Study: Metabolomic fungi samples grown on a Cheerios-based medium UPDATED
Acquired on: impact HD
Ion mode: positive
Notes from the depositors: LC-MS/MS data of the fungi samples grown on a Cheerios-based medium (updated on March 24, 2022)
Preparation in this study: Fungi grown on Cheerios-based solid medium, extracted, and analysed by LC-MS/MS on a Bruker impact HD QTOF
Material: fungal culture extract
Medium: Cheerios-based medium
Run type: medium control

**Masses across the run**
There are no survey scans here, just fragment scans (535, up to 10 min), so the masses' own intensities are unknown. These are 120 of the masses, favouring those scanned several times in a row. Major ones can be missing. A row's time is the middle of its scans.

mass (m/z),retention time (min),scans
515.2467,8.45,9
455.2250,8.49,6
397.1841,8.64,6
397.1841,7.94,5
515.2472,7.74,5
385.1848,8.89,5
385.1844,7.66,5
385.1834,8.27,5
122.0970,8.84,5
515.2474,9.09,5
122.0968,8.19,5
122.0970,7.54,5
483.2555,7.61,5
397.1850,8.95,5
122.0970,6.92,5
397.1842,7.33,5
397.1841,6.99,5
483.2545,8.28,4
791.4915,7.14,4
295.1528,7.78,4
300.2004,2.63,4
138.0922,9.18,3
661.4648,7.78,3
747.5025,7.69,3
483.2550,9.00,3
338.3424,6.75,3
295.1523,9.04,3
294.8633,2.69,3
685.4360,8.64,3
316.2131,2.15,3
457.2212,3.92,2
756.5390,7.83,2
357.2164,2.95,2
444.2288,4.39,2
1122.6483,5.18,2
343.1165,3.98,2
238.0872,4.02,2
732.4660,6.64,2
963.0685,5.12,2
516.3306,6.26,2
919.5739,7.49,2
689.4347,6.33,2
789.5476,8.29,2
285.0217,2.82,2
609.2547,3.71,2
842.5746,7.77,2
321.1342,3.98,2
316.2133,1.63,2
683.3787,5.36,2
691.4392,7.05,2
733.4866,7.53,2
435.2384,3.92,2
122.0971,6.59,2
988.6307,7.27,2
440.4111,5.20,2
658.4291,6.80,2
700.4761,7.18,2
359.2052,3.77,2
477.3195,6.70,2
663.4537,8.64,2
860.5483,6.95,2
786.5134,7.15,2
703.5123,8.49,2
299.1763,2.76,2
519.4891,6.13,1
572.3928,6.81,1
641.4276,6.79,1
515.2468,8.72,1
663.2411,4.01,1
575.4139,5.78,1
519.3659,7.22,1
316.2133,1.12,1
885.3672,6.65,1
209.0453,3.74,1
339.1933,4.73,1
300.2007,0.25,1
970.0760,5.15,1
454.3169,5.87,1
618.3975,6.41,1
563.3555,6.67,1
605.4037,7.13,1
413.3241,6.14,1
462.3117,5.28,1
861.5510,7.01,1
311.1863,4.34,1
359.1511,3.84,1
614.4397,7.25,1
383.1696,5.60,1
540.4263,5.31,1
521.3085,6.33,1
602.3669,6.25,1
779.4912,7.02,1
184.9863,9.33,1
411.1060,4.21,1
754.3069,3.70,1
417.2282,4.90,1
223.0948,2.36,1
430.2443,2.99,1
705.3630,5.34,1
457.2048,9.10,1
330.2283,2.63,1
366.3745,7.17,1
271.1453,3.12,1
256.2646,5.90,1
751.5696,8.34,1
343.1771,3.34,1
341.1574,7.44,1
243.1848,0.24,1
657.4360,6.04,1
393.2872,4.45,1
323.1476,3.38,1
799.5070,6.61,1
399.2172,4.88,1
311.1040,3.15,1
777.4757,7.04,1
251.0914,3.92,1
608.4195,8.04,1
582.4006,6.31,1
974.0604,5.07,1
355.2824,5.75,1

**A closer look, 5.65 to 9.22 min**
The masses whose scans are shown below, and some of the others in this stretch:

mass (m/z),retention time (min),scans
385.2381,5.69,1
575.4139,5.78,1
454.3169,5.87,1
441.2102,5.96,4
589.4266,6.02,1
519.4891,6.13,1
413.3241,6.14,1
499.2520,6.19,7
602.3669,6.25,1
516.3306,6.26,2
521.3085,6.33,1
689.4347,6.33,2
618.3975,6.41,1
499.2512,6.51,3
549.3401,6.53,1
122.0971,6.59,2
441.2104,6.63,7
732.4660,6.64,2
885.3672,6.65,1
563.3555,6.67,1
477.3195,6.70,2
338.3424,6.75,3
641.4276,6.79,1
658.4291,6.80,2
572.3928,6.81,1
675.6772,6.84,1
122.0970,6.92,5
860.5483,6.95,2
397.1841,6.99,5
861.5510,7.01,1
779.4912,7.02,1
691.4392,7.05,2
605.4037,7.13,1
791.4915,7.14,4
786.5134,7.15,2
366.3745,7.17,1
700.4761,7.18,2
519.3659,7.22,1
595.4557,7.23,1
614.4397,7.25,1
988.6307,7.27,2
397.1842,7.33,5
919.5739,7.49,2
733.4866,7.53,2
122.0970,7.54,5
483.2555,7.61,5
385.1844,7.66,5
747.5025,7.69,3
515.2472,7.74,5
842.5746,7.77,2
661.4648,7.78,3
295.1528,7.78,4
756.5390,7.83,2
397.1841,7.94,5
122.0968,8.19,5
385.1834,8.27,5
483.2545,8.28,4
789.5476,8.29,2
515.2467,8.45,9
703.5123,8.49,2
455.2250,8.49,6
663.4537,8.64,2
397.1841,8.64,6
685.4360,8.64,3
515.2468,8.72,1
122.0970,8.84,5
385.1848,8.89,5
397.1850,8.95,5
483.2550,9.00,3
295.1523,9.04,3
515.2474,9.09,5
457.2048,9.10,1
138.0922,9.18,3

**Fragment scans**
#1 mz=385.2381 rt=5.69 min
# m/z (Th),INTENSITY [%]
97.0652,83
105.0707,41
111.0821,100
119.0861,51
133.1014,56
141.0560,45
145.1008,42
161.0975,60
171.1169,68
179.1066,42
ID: Formula candidates: C24H33O4+, score 0.79. Assuming C24H33O4+: peaks explained: 179.1066 C11H15O2+, 171.1169 C13H15+, 161.0975 C11H13O+, 145.1008 C11H13+, 141.0560 C7H9O3+, 133.1014 C10H13+, 119.0861 C9H11+, 111.0821 C7H11O+, 105.0707 C8H9+, 97.0652 C6H9O+. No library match. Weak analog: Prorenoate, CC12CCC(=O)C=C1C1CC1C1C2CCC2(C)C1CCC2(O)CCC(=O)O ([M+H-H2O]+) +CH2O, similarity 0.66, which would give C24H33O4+.

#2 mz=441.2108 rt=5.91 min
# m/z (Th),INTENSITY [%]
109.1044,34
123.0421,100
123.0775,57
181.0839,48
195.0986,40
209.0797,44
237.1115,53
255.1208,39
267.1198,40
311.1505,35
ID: Tentative composition C22H33O9+. A better scan would help confirm this.

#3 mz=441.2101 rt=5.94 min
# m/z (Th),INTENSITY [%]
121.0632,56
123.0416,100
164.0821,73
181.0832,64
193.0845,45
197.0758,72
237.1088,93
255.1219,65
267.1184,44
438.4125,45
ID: C20H34NaO9+; most likely C20H34O9 as [M+Na]+. No structure assigned. A better scan would help confirm this. Estimated probability 0.73.
Peak assignments: 193.0845 = C9H14NaO3+; 181.0832 = C8H14NaO3+; 121.0632 = C6H10NaO+

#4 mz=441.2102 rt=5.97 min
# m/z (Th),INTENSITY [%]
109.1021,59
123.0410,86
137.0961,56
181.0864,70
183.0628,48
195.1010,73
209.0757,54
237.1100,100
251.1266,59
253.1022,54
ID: Tentative composition C22H33O9+. A better scan would help confirm this.

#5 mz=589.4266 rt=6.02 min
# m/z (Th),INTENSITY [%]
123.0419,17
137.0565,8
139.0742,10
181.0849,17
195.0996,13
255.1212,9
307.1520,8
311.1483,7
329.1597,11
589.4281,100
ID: No formula scored well. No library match.

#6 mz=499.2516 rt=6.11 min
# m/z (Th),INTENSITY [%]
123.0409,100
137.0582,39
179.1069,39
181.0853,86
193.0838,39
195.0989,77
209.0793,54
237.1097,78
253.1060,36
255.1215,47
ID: No formula scored well. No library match.

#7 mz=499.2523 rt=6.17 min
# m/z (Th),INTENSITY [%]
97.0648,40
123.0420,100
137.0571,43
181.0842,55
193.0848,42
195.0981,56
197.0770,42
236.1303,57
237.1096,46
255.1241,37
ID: No formula scored well. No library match.

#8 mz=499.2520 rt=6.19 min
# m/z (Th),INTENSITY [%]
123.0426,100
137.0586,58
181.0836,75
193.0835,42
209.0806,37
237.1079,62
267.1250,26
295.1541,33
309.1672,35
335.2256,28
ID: No formula scored well. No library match.

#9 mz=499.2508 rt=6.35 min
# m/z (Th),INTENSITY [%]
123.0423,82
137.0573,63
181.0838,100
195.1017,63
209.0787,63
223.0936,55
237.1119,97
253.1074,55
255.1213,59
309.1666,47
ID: No formula scored well. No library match.

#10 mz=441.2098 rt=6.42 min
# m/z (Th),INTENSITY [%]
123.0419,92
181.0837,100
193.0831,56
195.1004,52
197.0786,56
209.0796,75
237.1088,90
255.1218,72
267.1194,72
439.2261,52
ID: C20H34NaO9+; most likely C20H34O9 as [M+Na]+. No structure assigned. A better scan would help confirm this. Estimated probability 0.79.
Peak assignments: 193.0831 = C9H14NaO3+; 181.0837 = C8H14NaO3+

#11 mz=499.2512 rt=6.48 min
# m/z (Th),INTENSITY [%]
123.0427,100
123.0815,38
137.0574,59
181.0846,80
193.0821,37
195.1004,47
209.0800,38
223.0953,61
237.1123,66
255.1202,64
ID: By mass alone: 123.0815 C8H11O+. No formula scored well. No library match.

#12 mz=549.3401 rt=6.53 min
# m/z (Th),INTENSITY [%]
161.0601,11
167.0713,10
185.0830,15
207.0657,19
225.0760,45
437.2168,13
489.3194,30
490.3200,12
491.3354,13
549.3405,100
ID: Neutral losses: C2H4O2 to 489.3194. No formula scored well. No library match.

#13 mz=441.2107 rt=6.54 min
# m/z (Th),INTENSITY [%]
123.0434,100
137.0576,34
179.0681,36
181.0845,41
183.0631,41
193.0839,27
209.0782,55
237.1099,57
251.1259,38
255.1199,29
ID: C20H34NaO9+; most likely C20H34O9 as [M+Na]+. No structure assigned. A better scan would help confirm this. Estimated probability 0.76.
Peak assignments: 251.1259 = C12H20NaO4+ (loss of C8H14O5); 193.0839 = C9H14NaO3+; 183.0631 = C7H12NaO4+; 181.0845 = C8H14NaO3+; 179.0681 = C8H12NaO3+

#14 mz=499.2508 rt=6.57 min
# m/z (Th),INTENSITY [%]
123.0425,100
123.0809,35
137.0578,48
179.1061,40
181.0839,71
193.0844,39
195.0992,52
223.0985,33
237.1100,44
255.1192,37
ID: Formula candidates: C23H40NaO10+, score 0.09. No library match.

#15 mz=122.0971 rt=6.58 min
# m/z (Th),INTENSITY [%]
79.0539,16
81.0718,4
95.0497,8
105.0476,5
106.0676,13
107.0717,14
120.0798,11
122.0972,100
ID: Tentative composition C8H12N+. A better scan would help confirm this.

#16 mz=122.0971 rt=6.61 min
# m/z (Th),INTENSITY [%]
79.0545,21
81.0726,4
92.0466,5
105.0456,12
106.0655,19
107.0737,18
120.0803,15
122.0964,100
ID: C8H12N+; most likely C8H11N as [M+H]+. No structure assigned. Estimated probability 0.88.
Candidates for C8H11N [M+H]+, with the chance of each: 2,4,6-Trimethylpyridine, Cc1cc(C)nc(C)c1: 0.21; 3,5-Xylidine, Cc1cc(C)cc(N)c1: 0.04; 2,3-Xylidine, Cc1cccc(N)c1C: 0.03; 2,4-Dimethylaniline, Cc1ccc(N)c(C)c1: 0.03; not listed: 0.69
Peak assignments: 122.0964 = C8H12N+ (precursor); 107.0737 = C7H9N+•; 106.0655 = C7H8N+ (loss of CH4); 79.0545 = C6H7+ (loss of C2H5N)

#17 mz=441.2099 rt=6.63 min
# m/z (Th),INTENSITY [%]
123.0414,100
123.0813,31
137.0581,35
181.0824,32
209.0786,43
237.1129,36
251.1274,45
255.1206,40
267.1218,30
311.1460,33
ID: C20H34NaO9+; most likely C20H34O9 as [M+Na]+. No structure assigned. A better scan would help confirm this. Estimated probability 0.80.
Peak assignments: 311.1460 = C14H24NaO6+ (loss of C6H10O3); 267.1218 = C12H20NaO5+ (loss of C8H14O4); 123.0813 = C8H11O+

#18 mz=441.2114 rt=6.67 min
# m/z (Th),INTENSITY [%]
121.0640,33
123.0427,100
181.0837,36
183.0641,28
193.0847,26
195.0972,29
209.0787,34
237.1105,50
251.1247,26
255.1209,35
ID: C20H34NaO9+; most likely C20H34O9 as [M+Na]+. No structure assigned. A better scan would help confirm this. Estimated probability 0.76.
Peak assignments: 251.1247 = C12H20NaO4+ (loss of C8H14O5); 193.0847 = C9H14NaO3+; 183.0641 = C7H12NaO4+; 181.0837 = C8H14NaO3+; 121.0640 = C6H10NaO+

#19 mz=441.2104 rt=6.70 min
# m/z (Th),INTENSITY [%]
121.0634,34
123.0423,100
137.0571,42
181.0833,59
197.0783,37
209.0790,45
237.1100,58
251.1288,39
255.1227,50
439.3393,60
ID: C20H34NaO9+; most likely C20H34O9 as [M+Na]+. No structure assigned. A better scan would help confirm this. Estimated probability 0.78.
Peak assignments: 251.1288 = C14H19O4+; 181.0833 = C8H14NaO3+; 121.0634 = C6H10NaO+

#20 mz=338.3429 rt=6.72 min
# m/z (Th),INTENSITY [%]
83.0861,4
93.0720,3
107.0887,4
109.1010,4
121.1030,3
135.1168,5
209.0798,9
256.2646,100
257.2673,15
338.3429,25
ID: C22H44NO+; most likely C22H43NO as [M+H]+. No structure assigned. Estimated probability 0.80.
Peak assignments: 338.3429 = C22H44NO+ (precursor); 256.2646 = C16H34NO+ (loss of C6H10); 135.1168 = C10H15+

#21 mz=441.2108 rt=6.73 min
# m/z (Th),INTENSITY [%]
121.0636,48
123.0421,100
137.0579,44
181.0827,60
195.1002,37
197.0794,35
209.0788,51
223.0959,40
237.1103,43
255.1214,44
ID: C20H34NaO9+; most likely C20H34O9 as [M+Na]+. No structure assigned. A better scan would help confirm this. Estimated probability 0.81.
Peak assignments: 121.0636 = C6H10NaO+

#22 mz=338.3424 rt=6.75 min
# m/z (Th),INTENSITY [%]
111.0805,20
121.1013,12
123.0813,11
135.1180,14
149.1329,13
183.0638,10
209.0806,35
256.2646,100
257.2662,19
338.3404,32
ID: The ion is C22H44NO+. Estimated probability 0.99.
Peak assignments: 338.3404 = C22H44NO+ (precursor); 256.2646 = C16H34NO+ (loss of C6H10); 149.1329 = C11H17+; 135.1180 = C10H15+; 123.0813 = C8H11O+; 121.1013 = C9H13+; 111.0805 = C7H11O+

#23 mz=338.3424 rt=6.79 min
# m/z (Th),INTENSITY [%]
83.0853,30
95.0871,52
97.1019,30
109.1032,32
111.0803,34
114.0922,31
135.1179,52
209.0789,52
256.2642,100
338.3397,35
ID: A weak lead: FA 22:1 amide, C22H43NO, [M+H]+. Estimated probability 0.65.
Peak assignments: 338.3397 = C22H44NO+ (precursor); 256.2642 = C16H34NO+ (loss of C6H10); 135.1179 = C10H15+; 114.0922 = C6H12NO+; 111.0803 = C7H11O+; 97.1019 = C7H13+; 95.0871 = C7H11+; 83.0853 = C6H11+

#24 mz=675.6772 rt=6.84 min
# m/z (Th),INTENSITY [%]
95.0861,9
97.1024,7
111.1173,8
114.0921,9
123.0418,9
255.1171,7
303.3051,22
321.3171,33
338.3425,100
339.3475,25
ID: The ion is C44H87N2O2+. Estimated probability 0.99. Likely class: Fatty Acyls.
Peak assignments: 338.3425 = C22H44NO+; 321.3171 = C22H41O+; 303.3051 = C22H39+; 114.0921 = C6H12NO+; 111.1173 = C8H15+; 97.1024 = C7H13+; 95.0861 = C7H11+

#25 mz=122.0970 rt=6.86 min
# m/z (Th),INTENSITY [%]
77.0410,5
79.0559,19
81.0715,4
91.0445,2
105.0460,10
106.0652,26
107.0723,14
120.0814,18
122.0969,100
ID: The ion is C8H12N+. A better scan would help confirm this.

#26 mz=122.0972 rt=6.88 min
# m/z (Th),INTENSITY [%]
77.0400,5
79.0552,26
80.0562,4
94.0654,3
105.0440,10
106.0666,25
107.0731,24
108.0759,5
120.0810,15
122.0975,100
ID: C8H12N+; most likely C8H11N as [M+H]+. No structure assigned. Estimated probability 0.89.
Candidates for C8H11N [M+H]+, with the chance of each: 2,4,6-Trimethylpyridine, Cc1cc(C)nc(C)c1: 0.21; 3,5-Xylidine, Cc1cc(C)cc(N)c1: 0.04; 2,3-Xylidine, Cc1cccc(N)c1C: 0.03; 2,4-Dimethylaniline, Cc1ccc(N)c(C)c1: 0.03; not listed: 0.69
Peak assignments: 122.0975 = C8H12N+ (precursor); 107.0731 = C7H9N+•; 106.0666 = C7H8N+ (loss of CH4); 94.0654 = C6H8N+ (loss of C2H4); 79.0552 = C6H7+ (loss of C2H5N); 77.0400 = C6H5+ (loss of C2H7N)

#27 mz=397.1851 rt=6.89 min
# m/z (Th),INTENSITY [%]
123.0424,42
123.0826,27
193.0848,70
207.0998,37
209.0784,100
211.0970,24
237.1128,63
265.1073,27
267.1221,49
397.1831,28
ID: C18H30NaO8+; most likely C18H30O8 as [M+Na]+. No structure assigned. Estimated probability 0.84.
Peak assignments: 397.1831 = C18H30NaO8+ (precursor); 265.1073 = C12H18NaO5+ (loss of C6H12O3); 211.0970 = C11H15O4+ (loss of C7H15NaO4); 207.0998 = C10H16NaO3+ (loss of C8H14O5); 193.0848 = C9H14NaO3+

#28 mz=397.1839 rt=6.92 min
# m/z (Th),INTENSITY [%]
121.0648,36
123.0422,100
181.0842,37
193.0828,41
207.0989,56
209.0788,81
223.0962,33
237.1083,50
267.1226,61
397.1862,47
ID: C18H30NaO8+; most likely C18H30O8 as [M+Na]+. No structure assigned. A better scan would help confirm this. Estimated probability 0.84.
Peak assignments: 397.1862 = C18H30NaO8+ (precursor); 207.0989 = C10H16NaO3+ (loss of C8H14O5); 181.0842 = C8H14NaO3+; 121.0648 = C8H9O+

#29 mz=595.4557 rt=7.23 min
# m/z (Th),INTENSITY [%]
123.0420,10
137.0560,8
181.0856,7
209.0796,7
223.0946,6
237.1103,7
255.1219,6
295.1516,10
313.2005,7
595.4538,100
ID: No formula scored well. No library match.

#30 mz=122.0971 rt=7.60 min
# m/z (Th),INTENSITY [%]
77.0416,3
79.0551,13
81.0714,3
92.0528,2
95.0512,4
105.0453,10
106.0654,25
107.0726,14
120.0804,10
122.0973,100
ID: The ion is C8H12N+. Estimated probability 1.00. Likely class: Pyridines and derivatives.
Peak assignments: 122.0973 = C8H12N+ (precursor); 107.0726 = C7H9N+•; 106.0654 = C7H8N+ (loss of CH4); 81.0714 = C6H9+ (loss of C2H3N); 79.0551 = C6H7+ (loss of C2H5N)

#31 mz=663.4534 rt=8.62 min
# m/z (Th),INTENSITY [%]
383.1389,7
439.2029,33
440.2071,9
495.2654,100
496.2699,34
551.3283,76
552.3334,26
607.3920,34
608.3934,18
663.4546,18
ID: Neutral formula C42H63O4P ([M+H]+); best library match Tris(2,4-di-tert-butylphenyl)phosphate, SMILES CC(C)(C)c1ccc(OP(=O)(Oc2ccc(C(C)(C)C)cc2C(C)(C)C)Oc2ccc(C(C)(C)C)cc2C(C)(C)C)c(C(C)(C)C)c1. A positional isomer or stereoisomer could give the same spectrum. Belongs to Organic acids and derivatives / Organic phosphoric acids and derivatives.
Peak assignments: 663.4546 = C42H64O4P+ (precursor); 607.3920 = C38H56O4P+ (loss of C4H8); 551.3283 = C34H48O4P+ (loss of C8H16); 495.2654 = C30H40O4P+ (loss of C12H24); 439.2029 = C26H32O4P+

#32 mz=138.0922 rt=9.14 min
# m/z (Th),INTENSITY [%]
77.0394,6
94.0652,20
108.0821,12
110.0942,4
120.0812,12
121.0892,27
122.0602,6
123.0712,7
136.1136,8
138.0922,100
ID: C8H12NO+; most likely C8H11NO as [M+H]+. No structure assigned. Estimated probability 0.89.
Peak assignments: 138.0922 = C8H12NO+ (precursor); 122.0602 = C7H8NO+ (loss of CH4); 121.0892 = C8H11N+•; 120.0812 = C8H10N+ (loss of H2O); 108.0821 = C7H10N+ (loss of CH2O); 94.0652 = C6H8N+ (loss of C2H4O); 77.0394 = C6H5+ (loss of C2H7NO)

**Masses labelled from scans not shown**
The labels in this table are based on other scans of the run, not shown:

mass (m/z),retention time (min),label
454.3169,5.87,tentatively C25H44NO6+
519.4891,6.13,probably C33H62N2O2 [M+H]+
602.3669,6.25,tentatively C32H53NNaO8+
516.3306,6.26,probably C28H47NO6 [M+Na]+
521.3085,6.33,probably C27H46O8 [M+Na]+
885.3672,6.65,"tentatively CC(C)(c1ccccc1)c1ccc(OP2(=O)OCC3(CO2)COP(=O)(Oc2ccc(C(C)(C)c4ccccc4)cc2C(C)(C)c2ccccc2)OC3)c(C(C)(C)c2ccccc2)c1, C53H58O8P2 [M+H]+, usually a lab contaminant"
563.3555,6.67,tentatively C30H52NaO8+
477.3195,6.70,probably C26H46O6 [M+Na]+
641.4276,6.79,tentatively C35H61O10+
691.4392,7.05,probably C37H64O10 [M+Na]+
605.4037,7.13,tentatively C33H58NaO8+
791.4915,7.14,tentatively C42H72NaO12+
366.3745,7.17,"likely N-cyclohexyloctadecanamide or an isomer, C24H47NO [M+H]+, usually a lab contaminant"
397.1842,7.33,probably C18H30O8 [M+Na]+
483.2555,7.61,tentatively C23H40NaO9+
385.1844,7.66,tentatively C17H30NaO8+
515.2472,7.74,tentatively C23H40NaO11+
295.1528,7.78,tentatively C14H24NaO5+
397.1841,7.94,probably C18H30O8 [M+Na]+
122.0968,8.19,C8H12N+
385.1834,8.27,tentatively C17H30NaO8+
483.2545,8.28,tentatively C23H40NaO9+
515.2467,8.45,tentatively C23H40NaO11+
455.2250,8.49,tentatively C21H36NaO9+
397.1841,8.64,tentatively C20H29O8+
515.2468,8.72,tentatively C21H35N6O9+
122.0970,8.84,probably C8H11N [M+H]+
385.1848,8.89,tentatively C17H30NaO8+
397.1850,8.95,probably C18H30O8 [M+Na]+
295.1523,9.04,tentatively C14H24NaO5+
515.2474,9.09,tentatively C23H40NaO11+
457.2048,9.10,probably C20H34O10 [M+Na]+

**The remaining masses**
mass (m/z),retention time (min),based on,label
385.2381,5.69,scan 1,unknown
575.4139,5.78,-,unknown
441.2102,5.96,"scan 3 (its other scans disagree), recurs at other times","probably C20H34O9 [M+Na]+ (perhaps background, or a peak's tail)"
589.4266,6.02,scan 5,unknown
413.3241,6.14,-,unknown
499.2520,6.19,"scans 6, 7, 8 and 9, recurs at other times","unknown (perhaps background, or a peak's tail)"
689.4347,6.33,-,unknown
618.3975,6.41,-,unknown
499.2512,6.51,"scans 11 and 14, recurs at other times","unknown (perhaps background, or a peak's tail)"
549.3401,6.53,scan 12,unknown
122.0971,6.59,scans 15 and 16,probably C8H11N [M+H]+
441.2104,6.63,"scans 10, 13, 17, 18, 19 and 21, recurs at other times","probably C20H34O9 [M+Na]+ (perhaps background, or a peak's tail)"
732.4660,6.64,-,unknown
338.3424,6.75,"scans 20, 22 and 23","tentatively FA 22:1 amide, C22H43NO [M+H]+, usually a lab contaminant"
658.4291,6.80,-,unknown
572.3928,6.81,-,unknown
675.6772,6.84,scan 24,C44H87N2O2+
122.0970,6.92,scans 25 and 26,probably C8H11N [M+H]+
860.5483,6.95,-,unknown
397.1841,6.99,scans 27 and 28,probably C18H30O8 [M+Na]+
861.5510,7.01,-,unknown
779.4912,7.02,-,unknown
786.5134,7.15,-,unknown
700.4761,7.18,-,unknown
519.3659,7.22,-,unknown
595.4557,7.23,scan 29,unknown
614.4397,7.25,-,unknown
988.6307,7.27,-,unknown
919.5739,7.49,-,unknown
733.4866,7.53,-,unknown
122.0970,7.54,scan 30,C8H12N+
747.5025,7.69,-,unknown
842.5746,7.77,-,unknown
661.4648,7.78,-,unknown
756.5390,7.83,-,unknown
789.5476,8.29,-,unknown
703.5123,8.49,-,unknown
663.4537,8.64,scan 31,"putatively Tris(2,4-di-tert-butylphenyl)phosphate, C42H63O4P [M+H]+, usually a lab contaminant"
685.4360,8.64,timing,"probably [M+Na]+ of the molecule that gives 663.4537 (putatively Tris(2,4-di-tert-butylphenyl)phosphate), usually a lab contaminant"
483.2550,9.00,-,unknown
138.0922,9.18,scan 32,probably C8H11NO [M+H]+

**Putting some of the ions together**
- At 8.64 min, 2 masses probably come from one molecule, putatively Tris(2,4-di-tert-butylphenyl)phosphate (C42H63O4P), usually a lab contaminant: 663.4537 [M+H]+ and 685.4360 [M+Na]+.